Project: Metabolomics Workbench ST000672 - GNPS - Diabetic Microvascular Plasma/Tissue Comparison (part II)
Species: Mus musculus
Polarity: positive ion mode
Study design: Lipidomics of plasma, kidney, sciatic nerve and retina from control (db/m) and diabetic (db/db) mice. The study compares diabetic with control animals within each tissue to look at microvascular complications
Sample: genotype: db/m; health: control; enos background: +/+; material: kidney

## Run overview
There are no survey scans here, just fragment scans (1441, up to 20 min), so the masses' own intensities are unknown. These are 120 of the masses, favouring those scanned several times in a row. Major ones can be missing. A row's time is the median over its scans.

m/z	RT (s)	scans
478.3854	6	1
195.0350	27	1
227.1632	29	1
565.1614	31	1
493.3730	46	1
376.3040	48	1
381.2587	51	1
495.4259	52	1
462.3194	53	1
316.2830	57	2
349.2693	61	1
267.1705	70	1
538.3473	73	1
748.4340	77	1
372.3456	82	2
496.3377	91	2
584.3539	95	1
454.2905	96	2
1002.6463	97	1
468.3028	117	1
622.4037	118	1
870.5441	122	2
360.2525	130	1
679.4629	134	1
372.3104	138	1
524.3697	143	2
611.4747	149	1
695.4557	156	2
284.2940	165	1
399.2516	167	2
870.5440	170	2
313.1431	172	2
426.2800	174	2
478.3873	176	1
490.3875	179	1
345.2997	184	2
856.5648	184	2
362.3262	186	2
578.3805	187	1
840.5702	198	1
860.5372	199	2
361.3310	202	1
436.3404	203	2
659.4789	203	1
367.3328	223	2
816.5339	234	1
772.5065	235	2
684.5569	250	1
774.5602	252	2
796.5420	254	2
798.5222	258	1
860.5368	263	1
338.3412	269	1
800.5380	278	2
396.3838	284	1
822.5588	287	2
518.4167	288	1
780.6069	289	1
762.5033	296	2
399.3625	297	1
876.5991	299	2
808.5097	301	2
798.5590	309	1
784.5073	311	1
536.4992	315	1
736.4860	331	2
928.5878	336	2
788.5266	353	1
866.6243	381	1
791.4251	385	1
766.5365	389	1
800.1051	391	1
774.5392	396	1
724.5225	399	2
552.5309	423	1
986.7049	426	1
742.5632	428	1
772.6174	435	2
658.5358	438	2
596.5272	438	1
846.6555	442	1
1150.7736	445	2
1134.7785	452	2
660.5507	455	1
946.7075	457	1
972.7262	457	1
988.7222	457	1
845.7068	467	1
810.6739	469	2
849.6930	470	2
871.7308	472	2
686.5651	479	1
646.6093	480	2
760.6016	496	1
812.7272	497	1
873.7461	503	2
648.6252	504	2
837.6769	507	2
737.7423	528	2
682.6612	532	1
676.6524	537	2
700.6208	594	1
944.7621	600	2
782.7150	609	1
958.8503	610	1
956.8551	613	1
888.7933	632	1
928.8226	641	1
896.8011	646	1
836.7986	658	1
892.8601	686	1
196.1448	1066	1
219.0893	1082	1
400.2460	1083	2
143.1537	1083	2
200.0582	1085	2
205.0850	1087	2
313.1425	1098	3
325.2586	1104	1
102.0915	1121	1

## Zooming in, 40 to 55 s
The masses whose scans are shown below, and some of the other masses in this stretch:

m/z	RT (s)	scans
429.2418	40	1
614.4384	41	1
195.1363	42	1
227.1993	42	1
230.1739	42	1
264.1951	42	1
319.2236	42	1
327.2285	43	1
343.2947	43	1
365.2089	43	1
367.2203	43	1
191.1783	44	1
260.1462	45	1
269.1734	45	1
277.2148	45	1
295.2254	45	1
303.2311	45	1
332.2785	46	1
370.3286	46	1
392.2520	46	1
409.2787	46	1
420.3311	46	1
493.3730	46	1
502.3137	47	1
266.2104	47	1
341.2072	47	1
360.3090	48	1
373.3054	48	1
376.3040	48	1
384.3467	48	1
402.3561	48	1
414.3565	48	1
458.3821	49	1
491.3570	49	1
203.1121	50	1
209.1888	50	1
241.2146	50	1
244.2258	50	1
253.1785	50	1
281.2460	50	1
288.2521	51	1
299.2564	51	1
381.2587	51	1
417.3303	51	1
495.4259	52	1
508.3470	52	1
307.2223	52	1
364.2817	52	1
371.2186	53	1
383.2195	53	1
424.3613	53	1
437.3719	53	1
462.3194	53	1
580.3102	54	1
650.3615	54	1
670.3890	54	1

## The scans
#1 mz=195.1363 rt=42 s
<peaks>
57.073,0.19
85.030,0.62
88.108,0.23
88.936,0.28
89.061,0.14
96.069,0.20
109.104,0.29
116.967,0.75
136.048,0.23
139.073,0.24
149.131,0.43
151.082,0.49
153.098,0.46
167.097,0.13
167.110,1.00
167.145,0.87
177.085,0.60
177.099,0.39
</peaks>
Ion formula C12H19O2+; adduct and structure open. Possibly formed in the source.

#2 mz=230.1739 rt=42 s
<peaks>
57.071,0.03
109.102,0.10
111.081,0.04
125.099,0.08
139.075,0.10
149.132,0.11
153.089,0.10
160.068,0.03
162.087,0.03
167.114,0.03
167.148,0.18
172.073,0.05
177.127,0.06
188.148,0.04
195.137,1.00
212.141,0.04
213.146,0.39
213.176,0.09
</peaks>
C12H24NO3+; most likely C12H20O3 as [M+NH4]+. No structure assigned. Estimated probability 0.94.
Annotated peaks: 109.102 C8H13+; 111.081 C7H11O+; 149.132 C11H17+; 153.089 C9H13O2+; 177.127 C12H17O+; 195.137 C12H19O2+; 213.146 C12H21O3+

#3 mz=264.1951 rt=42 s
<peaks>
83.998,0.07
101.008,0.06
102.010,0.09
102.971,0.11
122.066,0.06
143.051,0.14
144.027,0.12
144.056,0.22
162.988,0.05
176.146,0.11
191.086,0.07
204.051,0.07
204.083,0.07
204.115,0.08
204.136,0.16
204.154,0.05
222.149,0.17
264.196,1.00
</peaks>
Ion formula probably C16H26NO2+. A better scan would help confirm this.

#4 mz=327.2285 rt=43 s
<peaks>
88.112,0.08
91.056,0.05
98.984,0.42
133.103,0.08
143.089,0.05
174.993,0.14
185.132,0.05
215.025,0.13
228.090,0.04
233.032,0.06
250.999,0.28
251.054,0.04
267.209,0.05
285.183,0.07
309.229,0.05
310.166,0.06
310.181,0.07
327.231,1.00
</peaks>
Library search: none. Formula: undetermined. Mass differences fit C3H6 to 285.183, C2H4O2 to 267.209. By mass alone: 88.112 C5H14N+.

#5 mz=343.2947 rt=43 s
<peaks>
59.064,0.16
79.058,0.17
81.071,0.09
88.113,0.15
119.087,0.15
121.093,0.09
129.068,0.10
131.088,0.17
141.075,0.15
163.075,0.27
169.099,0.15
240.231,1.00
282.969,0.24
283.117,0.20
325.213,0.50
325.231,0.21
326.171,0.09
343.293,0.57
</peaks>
Ion formula probably C19H39N2O3+.

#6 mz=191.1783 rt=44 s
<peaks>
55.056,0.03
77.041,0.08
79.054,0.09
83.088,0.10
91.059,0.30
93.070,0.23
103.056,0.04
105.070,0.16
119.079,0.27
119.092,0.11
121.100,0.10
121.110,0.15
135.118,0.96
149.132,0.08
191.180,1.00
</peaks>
Ion formula C14H23+; adduct and structure open. A better scan would help confirm this.

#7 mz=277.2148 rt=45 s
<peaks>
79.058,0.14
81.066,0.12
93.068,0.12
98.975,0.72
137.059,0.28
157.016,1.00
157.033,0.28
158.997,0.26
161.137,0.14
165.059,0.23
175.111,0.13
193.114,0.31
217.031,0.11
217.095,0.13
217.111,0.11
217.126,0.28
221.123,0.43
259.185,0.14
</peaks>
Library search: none. Formula: undetermined.

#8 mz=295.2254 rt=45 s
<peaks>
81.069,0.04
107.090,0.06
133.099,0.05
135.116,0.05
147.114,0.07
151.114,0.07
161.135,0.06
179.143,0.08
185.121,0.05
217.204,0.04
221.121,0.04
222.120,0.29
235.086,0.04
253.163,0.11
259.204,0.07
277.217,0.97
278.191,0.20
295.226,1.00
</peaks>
Ion formula C18H31O3+; adduct and structure open. Estimated probability 0.99.
Annotated peaks: 81.069 C6H9+; 135.116 C10H15+; 179.143 C12H19O+; 259.204 C18H27O+; 277.217 C18H29O2+; 295.226 C18H31O3+ precursor

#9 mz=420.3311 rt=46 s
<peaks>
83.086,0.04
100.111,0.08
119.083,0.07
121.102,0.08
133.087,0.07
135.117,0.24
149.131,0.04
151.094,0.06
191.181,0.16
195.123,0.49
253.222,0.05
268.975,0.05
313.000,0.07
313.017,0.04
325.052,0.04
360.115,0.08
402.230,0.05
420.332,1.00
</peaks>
C22H46NO6+; most likely C22H42O6 as [M+NH4]+. No structure assigned. Estimated probability 0.78.
Annotated peaks: 83.086 C6H11+; 121.102 C9H13+; 135.117 C10H15+; 149.131 C11H17+; 191.181 C14H23+; 195.123 C8H19O5+; 420.332 C22H46NO6+ precursor

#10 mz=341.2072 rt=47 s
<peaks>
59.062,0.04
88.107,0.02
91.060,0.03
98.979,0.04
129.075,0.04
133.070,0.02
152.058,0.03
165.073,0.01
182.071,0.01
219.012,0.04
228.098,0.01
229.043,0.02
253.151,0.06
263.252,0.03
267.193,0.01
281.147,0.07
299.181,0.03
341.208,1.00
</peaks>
Ion formula probably C20H30NaO3+. Another ion of the same compound would help confirm this.

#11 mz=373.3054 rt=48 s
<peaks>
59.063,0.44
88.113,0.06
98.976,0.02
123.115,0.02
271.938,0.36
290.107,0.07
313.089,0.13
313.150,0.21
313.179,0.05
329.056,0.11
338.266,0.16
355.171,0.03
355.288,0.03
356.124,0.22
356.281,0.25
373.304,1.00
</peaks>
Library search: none. Formula: undetermined. Mass differences fit NH3 to 356.281. By mass alone: 88.113 C5H14N+.

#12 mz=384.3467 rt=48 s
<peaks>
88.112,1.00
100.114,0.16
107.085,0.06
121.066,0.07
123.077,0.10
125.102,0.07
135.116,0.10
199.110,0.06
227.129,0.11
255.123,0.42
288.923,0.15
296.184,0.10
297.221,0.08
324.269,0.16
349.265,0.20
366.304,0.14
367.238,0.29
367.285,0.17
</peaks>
Ion formula probably C23H46NO3+. A better scan would help confirm this.

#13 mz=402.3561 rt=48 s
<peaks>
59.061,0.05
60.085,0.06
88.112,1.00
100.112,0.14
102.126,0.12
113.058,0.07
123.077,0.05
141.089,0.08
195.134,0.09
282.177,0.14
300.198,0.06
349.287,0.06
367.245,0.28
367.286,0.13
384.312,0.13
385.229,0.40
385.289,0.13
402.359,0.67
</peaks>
Ion formula probably C23H48NO4+. Another ion of the same compound would help confirm this. Estimated probability 0.52.
Annotated peaks: 88.112 C5H14N+; 100.112 C6H14N+; 102.126 C6H16N+; 113.058 C6H9O2+; 402.359 C23H48NO4+ precursor

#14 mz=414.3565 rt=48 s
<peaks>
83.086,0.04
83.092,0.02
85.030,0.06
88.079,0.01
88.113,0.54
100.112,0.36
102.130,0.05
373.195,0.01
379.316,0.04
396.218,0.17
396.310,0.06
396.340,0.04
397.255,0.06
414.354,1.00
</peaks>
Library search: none. Formula: undetermined. By mass alone: 100.112 C6H14N+, 88.113 C5H14N+, 85.030 C4H5O2+, 83.086 C6H11+.

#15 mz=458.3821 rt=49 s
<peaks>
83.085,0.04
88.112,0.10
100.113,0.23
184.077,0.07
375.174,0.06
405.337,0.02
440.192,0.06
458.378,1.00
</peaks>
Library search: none. Candidate ion formulas, none certain: C26H52NO5+, score 0.63. Under C26H52NO5+: assigned product ions: 405.337 C26H45O3+, 100.113 C6H14N+, 88.112 C5H14N+, 83.085 C6H11+.

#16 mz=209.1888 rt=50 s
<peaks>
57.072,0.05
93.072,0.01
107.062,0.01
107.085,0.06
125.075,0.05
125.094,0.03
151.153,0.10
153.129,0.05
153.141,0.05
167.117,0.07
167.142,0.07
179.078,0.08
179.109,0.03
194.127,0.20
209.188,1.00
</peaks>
Ion formula probably C14H25O+. Another ion of the same compound would help confirm this.

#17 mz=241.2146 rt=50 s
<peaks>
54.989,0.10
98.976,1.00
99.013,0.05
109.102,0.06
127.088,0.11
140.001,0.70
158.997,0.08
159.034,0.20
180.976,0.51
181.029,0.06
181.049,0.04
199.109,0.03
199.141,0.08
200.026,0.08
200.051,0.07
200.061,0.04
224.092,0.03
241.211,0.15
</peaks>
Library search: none. Formula: undetermined.

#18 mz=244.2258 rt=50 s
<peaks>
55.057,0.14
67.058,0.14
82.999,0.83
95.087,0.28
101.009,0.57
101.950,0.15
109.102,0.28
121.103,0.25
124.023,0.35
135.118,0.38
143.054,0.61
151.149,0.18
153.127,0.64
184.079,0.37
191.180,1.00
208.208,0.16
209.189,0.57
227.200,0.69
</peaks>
Ion formula C14H30NO2+; adduct and structure open.

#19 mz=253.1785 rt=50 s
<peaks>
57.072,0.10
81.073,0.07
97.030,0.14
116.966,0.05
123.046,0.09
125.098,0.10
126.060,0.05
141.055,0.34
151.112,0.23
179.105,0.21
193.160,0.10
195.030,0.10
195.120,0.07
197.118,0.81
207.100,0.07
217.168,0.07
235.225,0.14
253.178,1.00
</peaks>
Ion formula probably C15H25O3+. Another ion of the same compound would help confirm this. Estimated probability 0.87.
Annotated peaks: 97.030 C5H5O2+; 141.055 C7H9O3+; 151.112 C10H15O+; 179.105 C11H15O2+; 197.118 C11H17O3+; 253.178 C15H25O3+ precursor

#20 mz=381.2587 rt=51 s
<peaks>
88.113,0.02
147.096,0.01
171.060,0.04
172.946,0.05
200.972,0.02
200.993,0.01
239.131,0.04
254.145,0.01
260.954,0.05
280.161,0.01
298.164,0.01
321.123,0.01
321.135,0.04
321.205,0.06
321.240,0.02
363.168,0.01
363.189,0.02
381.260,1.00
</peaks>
Ion formula probably C20H38NaO5+. Another ion of the same compound would help confirm this.

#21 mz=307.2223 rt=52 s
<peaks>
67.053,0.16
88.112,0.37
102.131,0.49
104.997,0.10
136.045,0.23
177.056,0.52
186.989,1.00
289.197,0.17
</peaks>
Ion formula probably C19H31O3+. A better scan would help confirm this.

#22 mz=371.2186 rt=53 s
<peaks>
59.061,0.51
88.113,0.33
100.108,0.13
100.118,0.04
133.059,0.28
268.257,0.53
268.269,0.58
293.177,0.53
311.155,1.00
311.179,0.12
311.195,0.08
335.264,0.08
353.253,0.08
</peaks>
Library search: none. Formula: undetermined. By mass alone: 88.113 C5H14N+, 59.061 C2H7N2+.

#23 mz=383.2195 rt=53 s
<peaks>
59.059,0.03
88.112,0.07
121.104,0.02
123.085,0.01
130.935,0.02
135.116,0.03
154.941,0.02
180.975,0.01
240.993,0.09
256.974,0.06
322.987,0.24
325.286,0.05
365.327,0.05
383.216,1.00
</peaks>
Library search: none. Formula: undetermined. By mass alone: 88.112 C5H14N+, 59.059 C2H7N2+.

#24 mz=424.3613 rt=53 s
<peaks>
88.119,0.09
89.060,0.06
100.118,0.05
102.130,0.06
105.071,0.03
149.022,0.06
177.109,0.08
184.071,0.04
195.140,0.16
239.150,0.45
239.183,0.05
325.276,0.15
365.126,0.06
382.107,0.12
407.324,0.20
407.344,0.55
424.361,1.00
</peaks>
Ion formula C22H50NO6+; adduct and structure open. A better scan would help confirm this.

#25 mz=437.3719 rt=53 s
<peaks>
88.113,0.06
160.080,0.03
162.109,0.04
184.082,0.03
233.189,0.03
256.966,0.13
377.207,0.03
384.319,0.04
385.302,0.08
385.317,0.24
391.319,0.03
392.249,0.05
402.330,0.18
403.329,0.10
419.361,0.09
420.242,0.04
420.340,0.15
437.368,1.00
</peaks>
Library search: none. Formula: undetermined. Mass differences fit H2O to 419.361.

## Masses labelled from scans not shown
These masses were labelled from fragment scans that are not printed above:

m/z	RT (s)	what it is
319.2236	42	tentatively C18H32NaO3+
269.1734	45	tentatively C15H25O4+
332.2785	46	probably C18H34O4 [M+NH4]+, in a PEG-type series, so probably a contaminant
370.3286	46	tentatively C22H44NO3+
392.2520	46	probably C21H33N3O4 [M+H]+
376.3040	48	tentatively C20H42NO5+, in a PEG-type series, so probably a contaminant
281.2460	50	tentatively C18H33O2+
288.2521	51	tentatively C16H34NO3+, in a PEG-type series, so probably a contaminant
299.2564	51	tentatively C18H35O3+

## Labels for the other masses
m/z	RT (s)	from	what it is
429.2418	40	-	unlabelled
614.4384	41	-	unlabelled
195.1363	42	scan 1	probably C12H19O2+
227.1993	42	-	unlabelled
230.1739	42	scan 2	probably C12H20O3 [M+NH4]+
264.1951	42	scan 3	tentatively C16H26NO2+
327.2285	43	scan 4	unlabelled
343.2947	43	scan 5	tentatively C19H39N2O3+
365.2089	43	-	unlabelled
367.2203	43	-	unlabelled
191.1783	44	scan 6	probably C14H23+
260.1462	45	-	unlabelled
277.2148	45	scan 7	unlabelled
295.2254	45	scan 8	C18H31O3+
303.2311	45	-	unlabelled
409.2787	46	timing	probably [M+NH4]+ of the molecule that gives 392.2520 (C21H33N3O4)
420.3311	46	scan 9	probably C22H42O6 [M+NH4]+, in a PEG-type series, so probably a contaminant
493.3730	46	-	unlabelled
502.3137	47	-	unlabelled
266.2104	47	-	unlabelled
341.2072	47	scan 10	tentatively C20H30NaO3+
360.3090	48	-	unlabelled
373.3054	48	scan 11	unlabelled
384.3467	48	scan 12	tentatively C23H46NO3+
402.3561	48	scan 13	tentatively C23H48NO4+
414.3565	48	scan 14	unlabelled
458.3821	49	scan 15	unlabelled
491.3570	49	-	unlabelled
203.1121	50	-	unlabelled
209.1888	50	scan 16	tentatively C14H25O+
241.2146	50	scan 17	unlabelled
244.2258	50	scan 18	probably C14H30NO2+, in a PEG-type series, so probably a contaminant
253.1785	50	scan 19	tentatively C15H25O3+
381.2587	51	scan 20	tentatively C20H38NaO5+
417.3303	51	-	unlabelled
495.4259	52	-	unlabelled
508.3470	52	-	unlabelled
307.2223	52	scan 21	tentatively C19H31O3+
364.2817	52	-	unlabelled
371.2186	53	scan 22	unlabelled
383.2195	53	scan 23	unlabelled
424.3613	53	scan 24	probably C22H50NO6+
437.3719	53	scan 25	unlabelled
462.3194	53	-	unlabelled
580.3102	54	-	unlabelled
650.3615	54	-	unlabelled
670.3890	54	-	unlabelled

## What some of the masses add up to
- At 46 s, 2 masses probably come from one molecule, C21H33N3O4: 392.2520 [M+H]+ and 409.2787 [M+NH4]+.